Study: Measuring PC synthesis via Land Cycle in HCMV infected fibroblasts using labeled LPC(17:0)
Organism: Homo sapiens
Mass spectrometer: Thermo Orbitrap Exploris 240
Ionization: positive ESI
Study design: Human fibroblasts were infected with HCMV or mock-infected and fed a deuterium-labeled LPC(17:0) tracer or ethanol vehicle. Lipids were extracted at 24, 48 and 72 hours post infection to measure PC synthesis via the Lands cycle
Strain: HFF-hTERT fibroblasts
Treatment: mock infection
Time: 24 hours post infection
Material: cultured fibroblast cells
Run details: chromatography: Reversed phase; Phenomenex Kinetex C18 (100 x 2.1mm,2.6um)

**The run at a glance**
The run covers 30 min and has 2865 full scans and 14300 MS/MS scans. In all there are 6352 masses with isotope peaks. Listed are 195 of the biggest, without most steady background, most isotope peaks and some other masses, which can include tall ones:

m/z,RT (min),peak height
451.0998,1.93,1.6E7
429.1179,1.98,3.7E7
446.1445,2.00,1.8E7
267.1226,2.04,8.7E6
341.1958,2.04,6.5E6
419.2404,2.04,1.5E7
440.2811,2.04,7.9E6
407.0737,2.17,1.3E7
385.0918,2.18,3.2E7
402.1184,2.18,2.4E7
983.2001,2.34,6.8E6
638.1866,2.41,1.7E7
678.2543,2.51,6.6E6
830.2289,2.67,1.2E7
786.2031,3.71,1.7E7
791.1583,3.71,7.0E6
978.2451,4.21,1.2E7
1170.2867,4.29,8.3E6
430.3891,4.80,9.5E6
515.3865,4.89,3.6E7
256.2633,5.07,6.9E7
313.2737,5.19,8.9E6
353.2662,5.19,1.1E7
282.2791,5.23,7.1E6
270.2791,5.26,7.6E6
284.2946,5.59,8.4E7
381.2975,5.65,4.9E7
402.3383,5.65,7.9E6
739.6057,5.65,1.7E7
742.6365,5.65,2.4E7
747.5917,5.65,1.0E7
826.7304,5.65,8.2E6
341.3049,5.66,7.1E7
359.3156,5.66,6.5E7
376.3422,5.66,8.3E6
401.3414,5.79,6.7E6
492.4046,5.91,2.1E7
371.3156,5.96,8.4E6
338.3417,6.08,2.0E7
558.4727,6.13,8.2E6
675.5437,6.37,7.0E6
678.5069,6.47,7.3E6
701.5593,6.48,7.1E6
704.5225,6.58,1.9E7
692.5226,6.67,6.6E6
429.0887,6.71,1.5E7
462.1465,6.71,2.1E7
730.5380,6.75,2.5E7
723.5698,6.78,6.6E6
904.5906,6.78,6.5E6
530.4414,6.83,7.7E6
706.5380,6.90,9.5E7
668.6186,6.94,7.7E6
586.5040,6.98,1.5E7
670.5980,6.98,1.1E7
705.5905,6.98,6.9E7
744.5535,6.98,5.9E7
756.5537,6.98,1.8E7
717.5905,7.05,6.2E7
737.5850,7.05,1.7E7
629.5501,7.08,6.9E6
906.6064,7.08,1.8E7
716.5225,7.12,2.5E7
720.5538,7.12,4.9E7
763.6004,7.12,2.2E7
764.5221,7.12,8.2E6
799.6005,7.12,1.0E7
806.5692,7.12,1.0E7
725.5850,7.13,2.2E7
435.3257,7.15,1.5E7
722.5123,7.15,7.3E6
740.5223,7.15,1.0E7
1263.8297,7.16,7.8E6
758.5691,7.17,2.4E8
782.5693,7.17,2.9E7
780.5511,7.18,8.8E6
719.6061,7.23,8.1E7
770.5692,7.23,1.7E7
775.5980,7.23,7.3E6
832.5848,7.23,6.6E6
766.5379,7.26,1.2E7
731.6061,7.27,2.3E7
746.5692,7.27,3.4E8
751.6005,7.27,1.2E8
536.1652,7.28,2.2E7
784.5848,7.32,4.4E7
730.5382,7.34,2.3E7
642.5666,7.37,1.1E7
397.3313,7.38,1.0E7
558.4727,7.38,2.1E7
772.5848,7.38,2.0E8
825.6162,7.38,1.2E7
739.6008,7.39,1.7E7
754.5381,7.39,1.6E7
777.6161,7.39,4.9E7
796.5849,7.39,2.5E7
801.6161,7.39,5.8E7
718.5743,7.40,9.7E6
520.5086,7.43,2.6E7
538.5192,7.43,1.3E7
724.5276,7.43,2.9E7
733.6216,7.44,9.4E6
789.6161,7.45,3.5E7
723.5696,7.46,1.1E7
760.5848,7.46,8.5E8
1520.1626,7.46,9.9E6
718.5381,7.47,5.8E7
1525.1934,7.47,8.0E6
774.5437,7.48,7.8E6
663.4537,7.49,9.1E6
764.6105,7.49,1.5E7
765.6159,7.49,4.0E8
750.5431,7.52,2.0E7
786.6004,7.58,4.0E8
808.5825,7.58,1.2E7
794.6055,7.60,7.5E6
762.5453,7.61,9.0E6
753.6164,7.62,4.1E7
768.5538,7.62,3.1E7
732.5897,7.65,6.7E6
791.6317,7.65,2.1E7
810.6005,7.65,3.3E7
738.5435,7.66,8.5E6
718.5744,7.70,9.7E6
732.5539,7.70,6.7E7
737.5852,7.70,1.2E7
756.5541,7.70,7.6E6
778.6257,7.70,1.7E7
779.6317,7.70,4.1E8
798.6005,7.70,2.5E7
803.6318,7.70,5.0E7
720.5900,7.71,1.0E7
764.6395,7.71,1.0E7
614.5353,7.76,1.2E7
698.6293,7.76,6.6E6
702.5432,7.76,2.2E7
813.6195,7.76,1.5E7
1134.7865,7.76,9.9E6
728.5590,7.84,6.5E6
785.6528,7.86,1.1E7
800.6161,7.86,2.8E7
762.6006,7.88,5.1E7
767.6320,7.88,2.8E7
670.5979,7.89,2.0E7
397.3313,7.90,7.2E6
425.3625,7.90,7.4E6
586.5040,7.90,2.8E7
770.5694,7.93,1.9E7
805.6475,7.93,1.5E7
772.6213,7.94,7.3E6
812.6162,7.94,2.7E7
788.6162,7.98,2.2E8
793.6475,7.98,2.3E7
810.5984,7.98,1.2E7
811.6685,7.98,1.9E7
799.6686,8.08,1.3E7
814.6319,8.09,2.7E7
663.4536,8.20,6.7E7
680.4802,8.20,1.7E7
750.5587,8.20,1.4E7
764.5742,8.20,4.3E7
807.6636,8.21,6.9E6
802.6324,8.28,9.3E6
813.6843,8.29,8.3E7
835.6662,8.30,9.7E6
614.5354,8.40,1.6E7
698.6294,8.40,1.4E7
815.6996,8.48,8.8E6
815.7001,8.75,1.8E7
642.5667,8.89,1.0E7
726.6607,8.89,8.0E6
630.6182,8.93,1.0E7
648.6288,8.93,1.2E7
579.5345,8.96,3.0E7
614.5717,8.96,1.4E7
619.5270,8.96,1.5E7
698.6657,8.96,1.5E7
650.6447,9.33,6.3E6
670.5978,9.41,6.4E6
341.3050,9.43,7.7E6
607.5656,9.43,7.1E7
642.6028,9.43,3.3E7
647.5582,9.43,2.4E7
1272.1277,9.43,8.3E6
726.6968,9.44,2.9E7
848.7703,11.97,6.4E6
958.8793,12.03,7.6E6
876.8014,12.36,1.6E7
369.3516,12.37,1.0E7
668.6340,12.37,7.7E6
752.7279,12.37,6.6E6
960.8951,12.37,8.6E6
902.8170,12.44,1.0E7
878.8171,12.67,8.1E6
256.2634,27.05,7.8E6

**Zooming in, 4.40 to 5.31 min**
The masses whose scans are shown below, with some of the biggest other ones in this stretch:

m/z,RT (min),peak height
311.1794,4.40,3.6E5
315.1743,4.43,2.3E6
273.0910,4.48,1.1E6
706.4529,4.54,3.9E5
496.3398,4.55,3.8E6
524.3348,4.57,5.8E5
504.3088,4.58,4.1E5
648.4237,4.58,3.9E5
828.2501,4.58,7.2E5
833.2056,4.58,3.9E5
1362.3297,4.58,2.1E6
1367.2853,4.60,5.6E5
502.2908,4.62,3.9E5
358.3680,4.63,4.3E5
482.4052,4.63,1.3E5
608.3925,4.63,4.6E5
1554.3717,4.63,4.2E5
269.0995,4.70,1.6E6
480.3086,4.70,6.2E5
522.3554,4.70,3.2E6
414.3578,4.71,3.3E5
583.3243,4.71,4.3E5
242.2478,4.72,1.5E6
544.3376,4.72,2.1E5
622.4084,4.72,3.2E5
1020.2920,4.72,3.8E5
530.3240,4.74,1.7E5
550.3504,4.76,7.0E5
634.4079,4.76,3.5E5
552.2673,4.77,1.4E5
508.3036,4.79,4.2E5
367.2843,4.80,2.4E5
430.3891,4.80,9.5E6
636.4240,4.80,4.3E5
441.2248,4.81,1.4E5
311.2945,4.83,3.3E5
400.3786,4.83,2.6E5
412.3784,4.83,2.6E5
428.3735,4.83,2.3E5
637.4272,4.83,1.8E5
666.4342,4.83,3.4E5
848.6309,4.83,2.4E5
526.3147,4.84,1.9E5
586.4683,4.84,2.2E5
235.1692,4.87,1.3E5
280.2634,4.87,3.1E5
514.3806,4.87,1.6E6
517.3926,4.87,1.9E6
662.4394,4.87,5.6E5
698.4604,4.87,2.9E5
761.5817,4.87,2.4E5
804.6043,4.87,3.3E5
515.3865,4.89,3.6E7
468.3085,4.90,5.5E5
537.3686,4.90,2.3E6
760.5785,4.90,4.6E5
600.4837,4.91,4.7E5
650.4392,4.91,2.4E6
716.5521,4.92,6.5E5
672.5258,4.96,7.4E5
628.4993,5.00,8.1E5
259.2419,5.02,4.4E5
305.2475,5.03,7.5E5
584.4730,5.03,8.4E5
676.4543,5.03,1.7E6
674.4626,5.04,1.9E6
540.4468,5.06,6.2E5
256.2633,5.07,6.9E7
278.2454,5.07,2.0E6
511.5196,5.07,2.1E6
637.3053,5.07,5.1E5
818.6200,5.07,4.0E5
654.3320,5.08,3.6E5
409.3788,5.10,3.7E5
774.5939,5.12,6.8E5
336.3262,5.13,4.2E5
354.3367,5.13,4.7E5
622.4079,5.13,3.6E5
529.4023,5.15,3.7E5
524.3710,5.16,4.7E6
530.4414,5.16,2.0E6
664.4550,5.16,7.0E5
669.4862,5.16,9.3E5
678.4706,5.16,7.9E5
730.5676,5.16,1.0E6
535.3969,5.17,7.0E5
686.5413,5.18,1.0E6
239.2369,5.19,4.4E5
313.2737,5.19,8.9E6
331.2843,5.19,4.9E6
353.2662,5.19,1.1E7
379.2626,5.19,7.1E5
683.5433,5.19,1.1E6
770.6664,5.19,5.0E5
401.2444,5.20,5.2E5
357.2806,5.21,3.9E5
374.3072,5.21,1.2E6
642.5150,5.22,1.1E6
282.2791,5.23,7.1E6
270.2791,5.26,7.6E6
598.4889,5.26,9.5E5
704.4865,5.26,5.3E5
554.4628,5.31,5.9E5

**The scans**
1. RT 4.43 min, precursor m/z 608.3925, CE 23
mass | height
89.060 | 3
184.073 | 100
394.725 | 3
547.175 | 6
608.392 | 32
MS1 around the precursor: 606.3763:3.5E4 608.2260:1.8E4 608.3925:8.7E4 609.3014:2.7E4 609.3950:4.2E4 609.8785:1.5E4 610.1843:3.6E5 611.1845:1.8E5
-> Likely the lipid PC 22:1;O (C30H58NO9P, [M+H]+). Estimated probability 0.76.
Assigned peaks: 184.073 C5H15NO4P+; 608.392 C30H59NO9P+ precursor

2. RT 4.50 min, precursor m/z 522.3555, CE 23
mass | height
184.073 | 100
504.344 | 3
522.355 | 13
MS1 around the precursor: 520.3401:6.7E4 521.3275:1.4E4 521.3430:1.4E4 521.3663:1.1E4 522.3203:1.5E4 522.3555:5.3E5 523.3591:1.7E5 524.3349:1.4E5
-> The ion is C26H53NO7P+. Estimated probability 1.00. Likely class: Glycerophospholipids.
Assigned peaks: 184.073 C5H15NO4P+; 522.355 C26H53NO7P+ precursor

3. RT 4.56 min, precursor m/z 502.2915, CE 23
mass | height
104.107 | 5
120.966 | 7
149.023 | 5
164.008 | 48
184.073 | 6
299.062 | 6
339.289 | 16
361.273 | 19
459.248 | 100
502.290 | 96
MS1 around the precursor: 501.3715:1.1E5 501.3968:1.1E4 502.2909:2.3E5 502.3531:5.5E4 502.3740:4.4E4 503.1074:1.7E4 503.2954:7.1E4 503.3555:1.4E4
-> The ion is C23H46NNaO7P+. Estimated probability 1.00. Likely class: Glycerophospholipids.
Assigned peaks: 104.107 C5H14NO+; 149.023 C8H5O3+; 164.008 C2H8NNaO4P+; 339.289 C21H39O3+ (C2H7NNaO4P lost); 459.248 C21H41NaO7P+ (C2H5N lost); 502.290 C23H46NNaO7P+ precursor

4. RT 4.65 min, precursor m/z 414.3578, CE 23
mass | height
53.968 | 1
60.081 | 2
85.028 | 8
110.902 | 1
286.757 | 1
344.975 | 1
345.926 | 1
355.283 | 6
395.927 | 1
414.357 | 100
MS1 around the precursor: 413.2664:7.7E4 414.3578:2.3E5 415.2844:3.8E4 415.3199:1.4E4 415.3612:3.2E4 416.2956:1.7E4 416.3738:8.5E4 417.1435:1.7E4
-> Lipid: CAR 17:0 (C24H47NO4, [M+H]+).
Assigned peaks: 60.081 C3H10N+; 85.028 C4H5O2+; 414.357 C24H48NO4+ precursor

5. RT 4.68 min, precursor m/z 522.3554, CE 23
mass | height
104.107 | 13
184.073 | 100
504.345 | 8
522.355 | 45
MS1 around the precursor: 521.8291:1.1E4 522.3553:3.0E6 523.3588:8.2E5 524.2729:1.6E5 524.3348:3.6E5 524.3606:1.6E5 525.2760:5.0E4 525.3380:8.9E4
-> The ion is C26H53NO7P+. Estimated probability 1.00.
Assigned peaks: 104.107 C5H14NO+; 184.073 C5H15NO4P+; 504.345 C26H51NO6P+ (H2O lost); 522.355 C26H53NO7P+ precursor

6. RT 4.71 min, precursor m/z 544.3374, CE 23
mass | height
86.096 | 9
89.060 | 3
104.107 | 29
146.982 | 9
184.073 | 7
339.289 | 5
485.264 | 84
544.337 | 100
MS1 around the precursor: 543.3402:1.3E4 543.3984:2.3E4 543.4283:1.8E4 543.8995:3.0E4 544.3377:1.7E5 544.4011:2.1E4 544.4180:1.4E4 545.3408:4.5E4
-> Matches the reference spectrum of LPC 18:1: C26H52NO7P, ion [M+Na]+.
Assigned peaks: 86.096 C5H12N+; 104.107 C5H14NO+; 146.982 C2H5NaO4P+; 339.289 C21H39O3+; 485.264 C23H43NaO7P+ (C3H9N lost); 544.337 C26H52NNaO7P+ precursor

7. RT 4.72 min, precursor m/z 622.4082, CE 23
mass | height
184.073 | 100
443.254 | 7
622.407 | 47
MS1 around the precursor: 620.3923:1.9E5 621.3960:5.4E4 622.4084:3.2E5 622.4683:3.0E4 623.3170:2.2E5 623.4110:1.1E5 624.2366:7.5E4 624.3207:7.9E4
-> The ion is C31H61NO9P+. Estimated probability 0.97. Likely class: Glycerophospholipids.
Assigned peaks: 184.073 C5H15NO4P+; 622.407 C31H61NO9P+ precursor

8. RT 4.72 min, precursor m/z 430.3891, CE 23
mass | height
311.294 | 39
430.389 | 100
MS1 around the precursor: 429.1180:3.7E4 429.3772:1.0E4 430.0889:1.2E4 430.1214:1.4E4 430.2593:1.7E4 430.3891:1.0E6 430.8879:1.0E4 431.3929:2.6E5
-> The ion is C25H52NO4+. Estimated probability 0.98.
Assigned peaks: 311.294 C20H39O2+ (C5H13NO2 lost); 430.389 C25H52NO4+ precursor

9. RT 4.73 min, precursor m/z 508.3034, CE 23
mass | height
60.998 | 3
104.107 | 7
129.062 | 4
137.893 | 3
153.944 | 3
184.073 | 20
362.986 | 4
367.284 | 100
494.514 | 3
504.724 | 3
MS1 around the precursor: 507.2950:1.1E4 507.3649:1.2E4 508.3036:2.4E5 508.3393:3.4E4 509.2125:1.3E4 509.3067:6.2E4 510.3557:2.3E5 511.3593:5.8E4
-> The ion is C24H47NO8P+. Estimated probability 0.97. Likely class: Glycerophospholipids.
Assigned peaks: 104.107 C5H14NO+; 184.073 C5H15NO4P+; 367.284 C22H39O4+ (C2H8NO4P lost)

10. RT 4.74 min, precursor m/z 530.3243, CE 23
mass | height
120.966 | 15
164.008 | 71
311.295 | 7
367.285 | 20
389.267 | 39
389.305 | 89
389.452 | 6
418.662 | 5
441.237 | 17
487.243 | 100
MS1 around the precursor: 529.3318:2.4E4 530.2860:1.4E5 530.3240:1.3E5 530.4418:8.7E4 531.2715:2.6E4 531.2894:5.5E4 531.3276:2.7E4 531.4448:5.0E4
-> Tentative composition C27H49NO7P+. The spectrum may be mixed.

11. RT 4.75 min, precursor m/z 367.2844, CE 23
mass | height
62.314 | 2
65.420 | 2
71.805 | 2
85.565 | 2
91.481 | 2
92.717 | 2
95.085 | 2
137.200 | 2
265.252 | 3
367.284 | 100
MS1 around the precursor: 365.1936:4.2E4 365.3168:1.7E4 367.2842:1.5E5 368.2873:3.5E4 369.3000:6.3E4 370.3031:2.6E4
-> Appears at about the same time as scan 9, whose fragments include this mass, so it may be a piece formed before the scan. Without that clue: Tentative composition C22H39O4+. This scan alone may not settle the call.

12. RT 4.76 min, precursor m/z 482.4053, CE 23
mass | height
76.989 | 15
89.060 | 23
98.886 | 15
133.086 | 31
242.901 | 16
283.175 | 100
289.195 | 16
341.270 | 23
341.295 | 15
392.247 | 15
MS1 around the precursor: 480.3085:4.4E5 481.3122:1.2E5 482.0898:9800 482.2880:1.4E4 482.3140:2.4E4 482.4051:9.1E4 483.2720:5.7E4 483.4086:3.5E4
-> The ion is C25H56NO7+. This scan alone may not settle the call. Some main peaks are unassigned, so the spectrum may be mixed.

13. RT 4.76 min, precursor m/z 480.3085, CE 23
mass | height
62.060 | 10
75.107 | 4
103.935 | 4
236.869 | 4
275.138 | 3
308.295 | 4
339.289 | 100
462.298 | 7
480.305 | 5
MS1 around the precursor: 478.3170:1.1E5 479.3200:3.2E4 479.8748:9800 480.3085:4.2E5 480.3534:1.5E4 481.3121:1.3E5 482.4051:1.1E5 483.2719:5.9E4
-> Level 3: LPE 18:1 | C23H46NO7P | [M+H]+.
Assigned peaks: 62.060 C2H8NO+; 308.295 C20H38NO+ (C3H9O6P lost); 339.289 C21H39O3+ (C2H8NO4P lost); 462.298 C23H45NO6P+ (H2O lost); 480.305 C23H47NO7P+ precursor

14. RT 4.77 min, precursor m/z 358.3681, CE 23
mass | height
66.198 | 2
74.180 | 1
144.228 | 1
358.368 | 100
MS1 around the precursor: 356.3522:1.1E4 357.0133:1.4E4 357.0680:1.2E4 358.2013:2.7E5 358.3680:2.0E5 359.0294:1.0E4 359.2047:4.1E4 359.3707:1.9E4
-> Tentative composition C22H48NO2+. This scan alone may not settle the call. The spectrum may be mixed.

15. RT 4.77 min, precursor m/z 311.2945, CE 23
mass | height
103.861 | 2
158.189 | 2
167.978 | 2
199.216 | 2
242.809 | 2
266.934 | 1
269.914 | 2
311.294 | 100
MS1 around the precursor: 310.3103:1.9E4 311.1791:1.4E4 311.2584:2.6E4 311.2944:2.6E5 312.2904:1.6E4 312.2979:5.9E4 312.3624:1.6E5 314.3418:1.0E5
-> Comes out with scan 8, which has this ion among its fragments, so it may be a piece formed before the scan. Without that clue: Tentative composition C20H39O2+. May be an in-source fragment.

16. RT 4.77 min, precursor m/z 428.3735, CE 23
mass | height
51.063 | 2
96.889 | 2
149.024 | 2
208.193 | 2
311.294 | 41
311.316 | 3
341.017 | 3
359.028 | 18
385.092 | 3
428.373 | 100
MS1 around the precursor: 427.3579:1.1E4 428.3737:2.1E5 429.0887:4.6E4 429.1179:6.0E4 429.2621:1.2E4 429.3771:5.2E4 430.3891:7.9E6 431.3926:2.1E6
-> Tentative composition C25H50NO4+. Estimated probability 0.88.
Assigned peaks: 311.294 C20H39O2+ (C5H11NO2 lost); 428.373 C25H50NO4+ precursor

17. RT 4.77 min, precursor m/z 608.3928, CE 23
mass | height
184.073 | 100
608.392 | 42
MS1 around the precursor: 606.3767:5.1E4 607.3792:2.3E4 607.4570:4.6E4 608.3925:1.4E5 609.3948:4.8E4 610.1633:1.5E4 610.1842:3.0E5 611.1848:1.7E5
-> A weak lead: PC 22:1;O, C30H59NO9P, [M]+. Estimated probability 0.63.
Assigned peaks: 184.073 C5H15NO4P+; 608.392 C30H59NO9P+ precursor

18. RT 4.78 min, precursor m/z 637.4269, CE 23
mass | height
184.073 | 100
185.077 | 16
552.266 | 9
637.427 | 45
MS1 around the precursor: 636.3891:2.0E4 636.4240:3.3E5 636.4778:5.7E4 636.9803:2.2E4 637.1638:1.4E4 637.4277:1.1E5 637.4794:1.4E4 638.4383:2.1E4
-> Tentative composition C32H63NO9P+. The selected precursor is its M+1 isotope peak. Estimated probability 0.72.

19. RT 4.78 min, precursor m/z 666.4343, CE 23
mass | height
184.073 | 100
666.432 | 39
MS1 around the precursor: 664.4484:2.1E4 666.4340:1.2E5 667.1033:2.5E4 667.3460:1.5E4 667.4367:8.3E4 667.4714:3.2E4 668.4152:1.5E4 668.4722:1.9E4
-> A weak lead: PC 25:1;O2, C33H64NO10P, [M+H]+. Estimated probability 0.57.
Assigned peaks: 184.073 C5H15NO4P+; 666.432 C33H65NO10P+ precursor

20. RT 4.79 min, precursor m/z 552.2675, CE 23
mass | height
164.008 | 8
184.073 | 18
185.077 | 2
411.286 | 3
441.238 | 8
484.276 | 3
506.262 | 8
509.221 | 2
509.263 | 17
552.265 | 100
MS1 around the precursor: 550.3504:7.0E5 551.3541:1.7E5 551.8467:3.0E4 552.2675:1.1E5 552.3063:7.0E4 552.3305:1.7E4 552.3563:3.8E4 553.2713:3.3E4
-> Mass differences fit CH2O2 to 506.262. Candidate ion formulas, none certain: C28H39N3NaO7+, score 0.13. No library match. The spectrum may be mixed.

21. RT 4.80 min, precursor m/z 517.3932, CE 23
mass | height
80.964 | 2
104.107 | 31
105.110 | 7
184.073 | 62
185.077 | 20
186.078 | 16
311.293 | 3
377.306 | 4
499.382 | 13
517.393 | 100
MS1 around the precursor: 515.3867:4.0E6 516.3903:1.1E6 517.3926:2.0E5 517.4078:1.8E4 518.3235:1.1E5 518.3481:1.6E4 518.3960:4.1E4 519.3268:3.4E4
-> Mass differences fit H2O to 499.382. No confident formula. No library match.

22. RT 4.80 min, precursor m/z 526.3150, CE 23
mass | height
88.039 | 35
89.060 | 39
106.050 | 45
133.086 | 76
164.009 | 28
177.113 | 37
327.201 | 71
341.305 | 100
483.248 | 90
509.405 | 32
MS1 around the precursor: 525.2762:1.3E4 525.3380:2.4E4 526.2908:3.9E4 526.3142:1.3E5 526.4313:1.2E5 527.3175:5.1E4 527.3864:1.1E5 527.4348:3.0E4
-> Likely the lipid LPS 18:0 (C24H48NO9P, [M+H]+). Estimated probability 0.86. The spectrum may be mixed.
Assigned peaks: 88.039 C3H6NO2+; 89.060 C4H9O2+; 106.050 C3H8NO3+; 133.086 C6H13O3+; 177.113 C8H17O4+; 341.305 C21H41O3+ (C3H8NO6P lost)

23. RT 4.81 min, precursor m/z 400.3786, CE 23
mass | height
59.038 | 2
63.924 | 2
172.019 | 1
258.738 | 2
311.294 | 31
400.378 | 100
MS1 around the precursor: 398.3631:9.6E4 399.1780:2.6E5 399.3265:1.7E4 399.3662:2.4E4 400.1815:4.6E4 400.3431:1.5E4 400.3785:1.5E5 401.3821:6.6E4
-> The ion is C24H50NO3+. Estimated probability 0.95.
Assigned peaks: 311.294 C20H39O2+ (C4H11NO lost); 400.378 C24H50NO3+ precursor
Candidates for C24H50NO3 [M]+, with the chance of each: 2-hydroxyethyl-dimethyl-(2-octadecanoyloxyethyl)azanium, CCCCCCCCCCCCCCCCCC(=O)OCC[N+](C)(C)CCO: 0.17; not listed: 0.83

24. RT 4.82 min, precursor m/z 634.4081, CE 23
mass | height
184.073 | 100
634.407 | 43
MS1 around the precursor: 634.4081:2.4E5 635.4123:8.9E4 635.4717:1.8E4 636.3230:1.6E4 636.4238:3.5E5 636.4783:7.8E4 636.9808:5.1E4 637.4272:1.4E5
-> Tentative composition C32H61NO9P+. This scan alone may not settle the call. Estimated probability 0.89.
Assigned peaks: 184.073 C5H15NO4P+; 634.407 C32H61NO9P+ precursor

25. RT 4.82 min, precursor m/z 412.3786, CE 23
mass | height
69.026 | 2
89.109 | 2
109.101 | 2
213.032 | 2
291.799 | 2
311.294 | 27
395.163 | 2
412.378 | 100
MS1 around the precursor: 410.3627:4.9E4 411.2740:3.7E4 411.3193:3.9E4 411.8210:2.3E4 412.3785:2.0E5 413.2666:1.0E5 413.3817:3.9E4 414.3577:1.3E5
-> Tentative composition C25H50NO3+. Estimated probability 0.84.
Assigned peaks: 109.101 C8H13+; 311.294 C20H39O2+ (C5H11NO lost); 412.378 C25H50NO3+ precursor
Candidates for C25H50NO3 [M]+, with the chance of each: 2-(4-methylmorpholin-4-ium-4-yl)ethyl octadecanoate, CCCCCCCCCCCCCCCCCC(=O)OCC[N+]1(C)CCOCC1: 0.20; not listed: 0.80

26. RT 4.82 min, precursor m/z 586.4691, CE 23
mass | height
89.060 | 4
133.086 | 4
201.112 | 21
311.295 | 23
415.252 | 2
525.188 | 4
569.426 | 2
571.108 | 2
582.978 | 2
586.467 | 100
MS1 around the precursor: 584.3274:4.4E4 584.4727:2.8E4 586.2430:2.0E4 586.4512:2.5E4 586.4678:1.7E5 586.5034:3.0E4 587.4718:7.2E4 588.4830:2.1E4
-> Candidate ion formulas, none certain: C33H64NO7+, score 0.29. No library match.

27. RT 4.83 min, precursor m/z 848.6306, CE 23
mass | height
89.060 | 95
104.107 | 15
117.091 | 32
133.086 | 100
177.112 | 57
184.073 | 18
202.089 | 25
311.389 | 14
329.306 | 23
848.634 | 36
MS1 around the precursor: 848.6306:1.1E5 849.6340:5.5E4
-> No confident formula. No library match.

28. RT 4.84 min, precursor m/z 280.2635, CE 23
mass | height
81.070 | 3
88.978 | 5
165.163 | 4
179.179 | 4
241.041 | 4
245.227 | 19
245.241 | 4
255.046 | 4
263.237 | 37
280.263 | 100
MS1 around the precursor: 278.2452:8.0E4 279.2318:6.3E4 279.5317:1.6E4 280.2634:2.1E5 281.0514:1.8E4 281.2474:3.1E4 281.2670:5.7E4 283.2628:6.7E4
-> The ion is C18H34NO+. Estimated probability 1.00. Likely class: Fatty Acyls.
Assigned peaks: 81.070 C6H9+ (C12H25NO lost); 165.163 C12H21+ (C6H13NO lost); 179.179 C13H23+ (C5H11NO lost); 245.227 C18H29+ (H2O + NH3 lost); 263.237 C18H31O+ (NH3 lost); 280.263 C18H34NO+ precursor

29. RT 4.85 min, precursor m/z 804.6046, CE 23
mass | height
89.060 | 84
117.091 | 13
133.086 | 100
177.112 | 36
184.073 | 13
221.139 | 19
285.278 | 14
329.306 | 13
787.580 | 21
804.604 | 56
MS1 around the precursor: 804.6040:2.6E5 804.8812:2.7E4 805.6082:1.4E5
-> Ion C40H86NO14+, likely [M+NH4]+ of C40H82O14; structure open. Estimated probability 0.89. Likely class: Organooxygen compounds.
Assigned peaks: 89.060 C4H9O2+; 117.091 C6H13O2+; 133.086 C6H13O3+; 177.112 C8H17O4+; 221.139 C10H21O5+; 329.306 C20H41O3+; 787.580 C40H83O14+ (NH3 lost); 804.604 C40H86NO14+ precursor
Candidates for C40H82O14 [M+NH4]+, with the chance of each: CCCCCCCCCCCCCCOCCOCCOCCOCCOCCOCCOCCOCCOCCOCCOCCOCCOCCO: 0.49; not listed: 0.51

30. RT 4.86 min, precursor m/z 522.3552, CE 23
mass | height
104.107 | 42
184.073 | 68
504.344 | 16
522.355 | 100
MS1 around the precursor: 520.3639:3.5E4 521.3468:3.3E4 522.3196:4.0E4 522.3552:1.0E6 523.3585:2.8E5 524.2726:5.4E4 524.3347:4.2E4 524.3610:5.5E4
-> Comes out with scan 6, and the two masses fit one molecule, C26H52NO7P, as [M+Na]+ there and [M+H]+ here. Level 3: LPC 18:1 | C26H52NO7P | [M+H]+.
Assigned peaks: 104.107 C5H14NO+; 184.073 C5H15NO4P+; 504.344 C26H51NO6P+ (H2O lost); 522.355 C26H53NO7P+ precursor

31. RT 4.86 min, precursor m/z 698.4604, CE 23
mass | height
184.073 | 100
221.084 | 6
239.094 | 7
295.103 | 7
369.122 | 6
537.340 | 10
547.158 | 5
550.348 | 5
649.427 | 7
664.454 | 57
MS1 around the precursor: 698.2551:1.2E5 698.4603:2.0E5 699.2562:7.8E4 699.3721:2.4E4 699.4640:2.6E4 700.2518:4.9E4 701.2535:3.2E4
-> Tentative composition C34H69NO11P+. Another ion of the same compound would help confirm this. Estimated probability 0.68.
Assigned peaks: 184.073 C5H15NO4P+

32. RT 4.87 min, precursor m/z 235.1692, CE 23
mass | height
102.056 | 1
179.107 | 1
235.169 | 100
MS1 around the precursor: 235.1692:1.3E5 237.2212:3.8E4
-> The ion is C15H23O2+. This scan alone may not settle the call.

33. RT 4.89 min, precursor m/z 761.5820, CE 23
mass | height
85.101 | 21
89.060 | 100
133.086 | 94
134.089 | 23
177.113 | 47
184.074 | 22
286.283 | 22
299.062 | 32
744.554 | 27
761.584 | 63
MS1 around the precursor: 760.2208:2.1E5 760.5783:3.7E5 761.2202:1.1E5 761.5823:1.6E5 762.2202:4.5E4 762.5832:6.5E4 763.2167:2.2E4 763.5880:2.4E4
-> No confident formula. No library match. The spectrum may be mixed.

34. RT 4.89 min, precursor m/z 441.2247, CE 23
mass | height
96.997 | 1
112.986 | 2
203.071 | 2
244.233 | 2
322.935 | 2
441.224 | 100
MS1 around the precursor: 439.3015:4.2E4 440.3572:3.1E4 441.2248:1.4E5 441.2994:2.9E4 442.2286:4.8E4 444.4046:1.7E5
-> Tentative composition C24H34NaO6+.

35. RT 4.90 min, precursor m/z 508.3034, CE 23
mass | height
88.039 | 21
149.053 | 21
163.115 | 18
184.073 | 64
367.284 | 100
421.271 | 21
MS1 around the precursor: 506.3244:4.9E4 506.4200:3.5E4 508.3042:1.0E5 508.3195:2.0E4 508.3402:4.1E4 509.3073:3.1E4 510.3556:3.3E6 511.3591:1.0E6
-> The ion is C24H47NO8P+. Estimated probability 0.99.
Assigned peaks: 88.039 C3H6NO2+; 184.073 C5H15NO4P+; 367.284 C22H39O4+ (C2H8NO4P lost); 421.271 C21H42O6P+ (C3H5NO2 lost)

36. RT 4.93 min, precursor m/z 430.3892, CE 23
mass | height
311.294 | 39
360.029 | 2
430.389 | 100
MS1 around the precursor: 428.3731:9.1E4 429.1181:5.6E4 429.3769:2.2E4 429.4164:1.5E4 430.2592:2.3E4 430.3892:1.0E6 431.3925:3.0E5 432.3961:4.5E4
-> The ion is C25H52NO4+. Estimated probability 0.92.
Assigned peaks: 311.294 C20H39O2+ (C5H13NO2 lost); 430.389 C25H52NO4+ precursor

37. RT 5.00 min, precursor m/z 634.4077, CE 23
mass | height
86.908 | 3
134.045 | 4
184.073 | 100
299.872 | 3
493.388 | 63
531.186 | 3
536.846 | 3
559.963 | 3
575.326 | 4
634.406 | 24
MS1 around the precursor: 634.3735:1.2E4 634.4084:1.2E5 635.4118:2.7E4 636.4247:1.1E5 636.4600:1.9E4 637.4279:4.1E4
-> The ion is C32H61NO9P+. Estimated probability 0.98.
Assigned peaks: 184.073 C5H15NO4P+; 493.388 C30H53O5+ (C2H8NO4P lost); 634.406 C32H61NO9P+ precursor

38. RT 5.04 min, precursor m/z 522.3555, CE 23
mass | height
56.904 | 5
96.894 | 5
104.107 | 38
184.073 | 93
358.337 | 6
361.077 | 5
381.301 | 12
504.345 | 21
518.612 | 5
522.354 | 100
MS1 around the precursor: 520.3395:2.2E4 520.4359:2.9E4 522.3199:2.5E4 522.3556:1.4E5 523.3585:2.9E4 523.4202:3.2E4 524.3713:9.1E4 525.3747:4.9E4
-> This mass peaks at the same time as that of scan 6, and the two masses fit one molecule, C26H52NO7P, as [M+Na]+ there and [M+H]+ here. Level 3: LPC 18:1 | C26H52NO7P | [M+H]+. Double-bond position and branching are not determined.
Assigned peaks: 104.107 C5H14NO+; 184.073 C5H15NO4P+; 381.301 C23H41O4+; 504.345 C26H51NO6P+ (H2O lost); 522.354 C26H53NO7P+ precursor

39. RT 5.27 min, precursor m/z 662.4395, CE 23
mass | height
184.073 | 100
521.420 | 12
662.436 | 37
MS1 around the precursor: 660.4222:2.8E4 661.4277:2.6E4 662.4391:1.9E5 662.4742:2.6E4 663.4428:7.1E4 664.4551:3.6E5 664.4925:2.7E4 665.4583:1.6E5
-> Tentative composition C34H65NO9P+. Estimated probability 0.51.
Assigned peaks: 184.073 C5H15NO4P+; 521.420 C32H57O5+ (C2H8NO4P lost); 662.436 C34H65NO9P+ precursor

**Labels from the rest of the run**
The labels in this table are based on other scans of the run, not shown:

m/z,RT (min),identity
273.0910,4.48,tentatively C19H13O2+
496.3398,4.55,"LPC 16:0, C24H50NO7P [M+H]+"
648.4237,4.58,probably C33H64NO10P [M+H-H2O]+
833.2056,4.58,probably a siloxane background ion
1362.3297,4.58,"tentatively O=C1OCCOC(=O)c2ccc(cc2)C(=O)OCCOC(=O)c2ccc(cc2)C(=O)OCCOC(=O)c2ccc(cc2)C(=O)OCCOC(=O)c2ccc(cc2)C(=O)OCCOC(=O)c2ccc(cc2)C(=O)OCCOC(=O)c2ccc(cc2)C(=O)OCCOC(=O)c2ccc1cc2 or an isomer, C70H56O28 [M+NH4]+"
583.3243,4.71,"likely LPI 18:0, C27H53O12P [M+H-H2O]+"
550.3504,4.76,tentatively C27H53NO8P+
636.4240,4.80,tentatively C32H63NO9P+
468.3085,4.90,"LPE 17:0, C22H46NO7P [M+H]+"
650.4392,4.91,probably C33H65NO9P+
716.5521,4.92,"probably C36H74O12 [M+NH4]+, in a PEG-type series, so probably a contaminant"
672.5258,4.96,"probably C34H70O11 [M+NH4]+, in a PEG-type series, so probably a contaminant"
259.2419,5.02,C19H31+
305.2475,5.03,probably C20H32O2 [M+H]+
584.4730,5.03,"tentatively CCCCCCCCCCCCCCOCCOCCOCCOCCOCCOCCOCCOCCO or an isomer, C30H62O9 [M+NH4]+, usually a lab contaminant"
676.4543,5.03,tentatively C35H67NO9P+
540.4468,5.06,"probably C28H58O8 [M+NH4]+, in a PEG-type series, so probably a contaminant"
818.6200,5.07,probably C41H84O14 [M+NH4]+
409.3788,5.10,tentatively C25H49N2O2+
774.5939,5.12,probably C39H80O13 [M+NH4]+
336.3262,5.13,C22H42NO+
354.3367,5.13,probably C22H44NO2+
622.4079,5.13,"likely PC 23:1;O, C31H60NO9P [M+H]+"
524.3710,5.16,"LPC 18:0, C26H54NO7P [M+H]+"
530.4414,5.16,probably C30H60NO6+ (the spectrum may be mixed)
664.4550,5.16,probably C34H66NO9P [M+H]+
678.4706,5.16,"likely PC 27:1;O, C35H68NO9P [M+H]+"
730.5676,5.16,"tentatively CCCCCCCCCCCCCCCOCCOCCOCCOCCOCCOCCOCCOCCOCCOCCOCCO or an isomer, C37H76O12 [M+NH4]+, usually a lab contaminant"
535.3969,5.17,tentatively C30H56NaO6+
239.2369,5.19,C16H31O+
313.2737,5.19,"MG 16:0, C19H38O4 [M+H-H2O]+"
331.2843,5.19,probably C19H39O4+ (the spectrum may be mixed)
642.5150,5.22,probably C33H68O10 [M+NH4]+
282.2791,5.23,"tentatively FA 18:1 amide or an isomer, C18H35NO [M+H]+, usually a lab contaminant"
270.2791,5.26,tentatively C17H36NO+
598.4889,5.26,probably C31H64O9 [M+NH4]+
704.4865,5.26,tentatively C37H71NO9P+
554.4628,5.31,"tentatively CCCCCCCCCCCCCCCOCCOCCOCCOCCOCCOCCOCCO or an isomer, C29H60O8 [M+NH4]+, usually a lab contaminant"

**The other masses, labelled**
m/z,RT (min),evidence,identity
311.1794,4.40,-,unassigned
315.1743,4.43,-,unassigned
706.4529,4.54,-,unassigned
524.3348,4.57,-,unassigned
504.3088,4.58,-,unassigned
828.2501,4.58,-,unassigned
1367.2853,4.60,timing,probably [M+Na]+ of the molecule that gives 1362.3297 (C70H56O28)
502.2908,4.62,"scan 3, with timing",probably [M+Na]+ of the molecule that gives 480.3086 (LPE 18:1)
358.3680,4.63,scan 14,tentatively C22H48NO2+ (the spectrum may be mixed)
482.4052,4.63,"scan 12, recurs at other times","probably C25H56NO7+ (the spectrum may be mixed) (perhaps background, or a peak's tail)"
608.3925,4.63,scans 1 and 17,"likely PC 22:1;O, C30H58NO9P [M+H]+"
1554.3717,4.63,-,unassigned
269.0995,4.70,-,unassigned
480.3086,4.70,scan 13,"LPE 18:1, C23H46NO7P [M+H]+"
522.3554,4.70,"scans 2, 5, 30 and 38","LPC 18:1, C26H52NO7P [M+H]+"
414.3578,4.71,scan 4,"CAR 17:0, C24H47NO4 [M+H]+"
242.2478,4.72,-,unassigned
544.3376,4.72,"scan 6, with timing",probably [M+Na]+ of the molecule that gives 522.3554 (LPC 18:1)
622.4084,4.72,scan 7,C31H61NO9P+
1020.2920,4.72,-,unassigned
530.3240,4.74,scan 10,tentatively C27H49NO7P+ (the spectrum may be mixed)
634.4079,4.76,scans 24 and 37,tentatively C32H61NO9P+
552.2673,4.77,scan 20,unassigned
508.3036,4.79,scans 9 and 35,C24H47NO8P+
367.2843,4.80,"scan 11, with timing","C22H39O4+, probably an in-source fragment of the molecule that gives 508.3036 (C24H47NO8P+)"
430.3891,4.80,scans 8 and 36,C25H52NO4+
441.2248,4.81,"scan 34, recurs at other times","tentatively C24H34NaO6+ (perhaps background, or a peak's tail)"
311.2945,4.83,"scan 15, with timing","C20H39O2+, probably an in-source fragment of the molecule that gives 430.3891 (C25H52NO4+)"
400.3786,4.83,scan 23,C24H50NO3+
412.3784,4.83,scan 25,tentatively C25H50NO3+
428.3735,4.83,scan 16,tentatively C25H50NO4+
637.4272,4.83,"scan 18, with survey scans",probably an isotope peak of 636.4240
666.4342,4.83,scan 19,"tentatively PC 25:1;O2, C33H64NO10P [M+H]+"
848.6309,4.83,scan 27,unassigned
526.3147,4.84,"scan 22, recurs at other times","likely LPS 18:0, C24H48NO9P [M+H]+ (the spectrum may be mixed) (perhaps background, or a peak's tail)"
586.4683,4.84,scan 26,unassigned
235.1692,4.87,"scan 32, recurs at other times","probably C15H23O2+ (perhaps background, or a peak's tail)"
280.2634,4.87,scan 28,C18H34NO+
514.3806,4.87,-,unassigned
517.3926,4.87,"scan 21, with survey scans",probably an isotope peak of 515.3865
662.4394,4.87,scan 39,tentatively C34H65NO9P+
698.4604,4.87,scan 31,tentatively C34H69NO11P+
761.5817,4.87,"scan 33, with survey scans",probably an isotope peak of 760.5785
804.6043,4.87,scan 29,probably C40H82O14 [M+NH4]+
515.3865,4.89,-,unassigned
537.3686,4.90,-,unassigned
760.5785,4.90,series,"likely an ethoxylated polymer, in a series with steps of C2H4O"
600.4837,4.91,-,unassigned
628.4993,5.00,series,"likely an ethoxylated polymer, in a series with steps of C2H4O"
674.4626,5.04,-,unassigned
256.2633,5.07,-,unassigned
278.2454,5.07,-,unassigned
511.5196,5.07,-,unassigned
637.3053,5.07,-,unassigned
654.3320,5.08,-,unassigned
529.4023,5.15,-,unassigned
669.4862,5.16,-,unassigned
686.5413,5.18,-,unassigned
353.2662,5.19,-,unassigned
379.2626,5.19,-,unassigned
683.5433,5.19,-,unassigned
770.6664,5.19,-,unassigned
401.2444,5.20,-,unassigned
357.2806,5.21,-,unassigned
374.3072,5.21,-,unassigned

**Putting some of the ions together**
- At 4.58 min, 2 masses probably come from one molecule, tentatively O=C1OCCOC(=O)c2ccc(cc2)C(=O)OCCOC(=O)c2ccc(cc2)C(=O)OCCOC(=O)c2ccc(cc2)C(=O)OCCOC(=O)c2ccc(cc2)C(=O)OCCOC(=O)c2ccc(cc2)C(=O)OCCOC(=O)c2ccc(cc2)C(=O)OCCOC(=O)c2ccc1cc2 or an isomer (C70H56O28): 1362.3297 [M+NH4]+ and 1367.2853 [M+Na]+.
- At 4.70 min, 2 masses probably come from one molecule, LPC 18:1 (C26H52NO7P): 522.3554 [M+H]+ and 544.3376 [M+Na]+.
- At 4.70 min, 2 masses probably come from one molecule, LPE 18:1 (C23H46NO7P): 480.3086 [M+H]+ and 502.2908 [M+Na]+.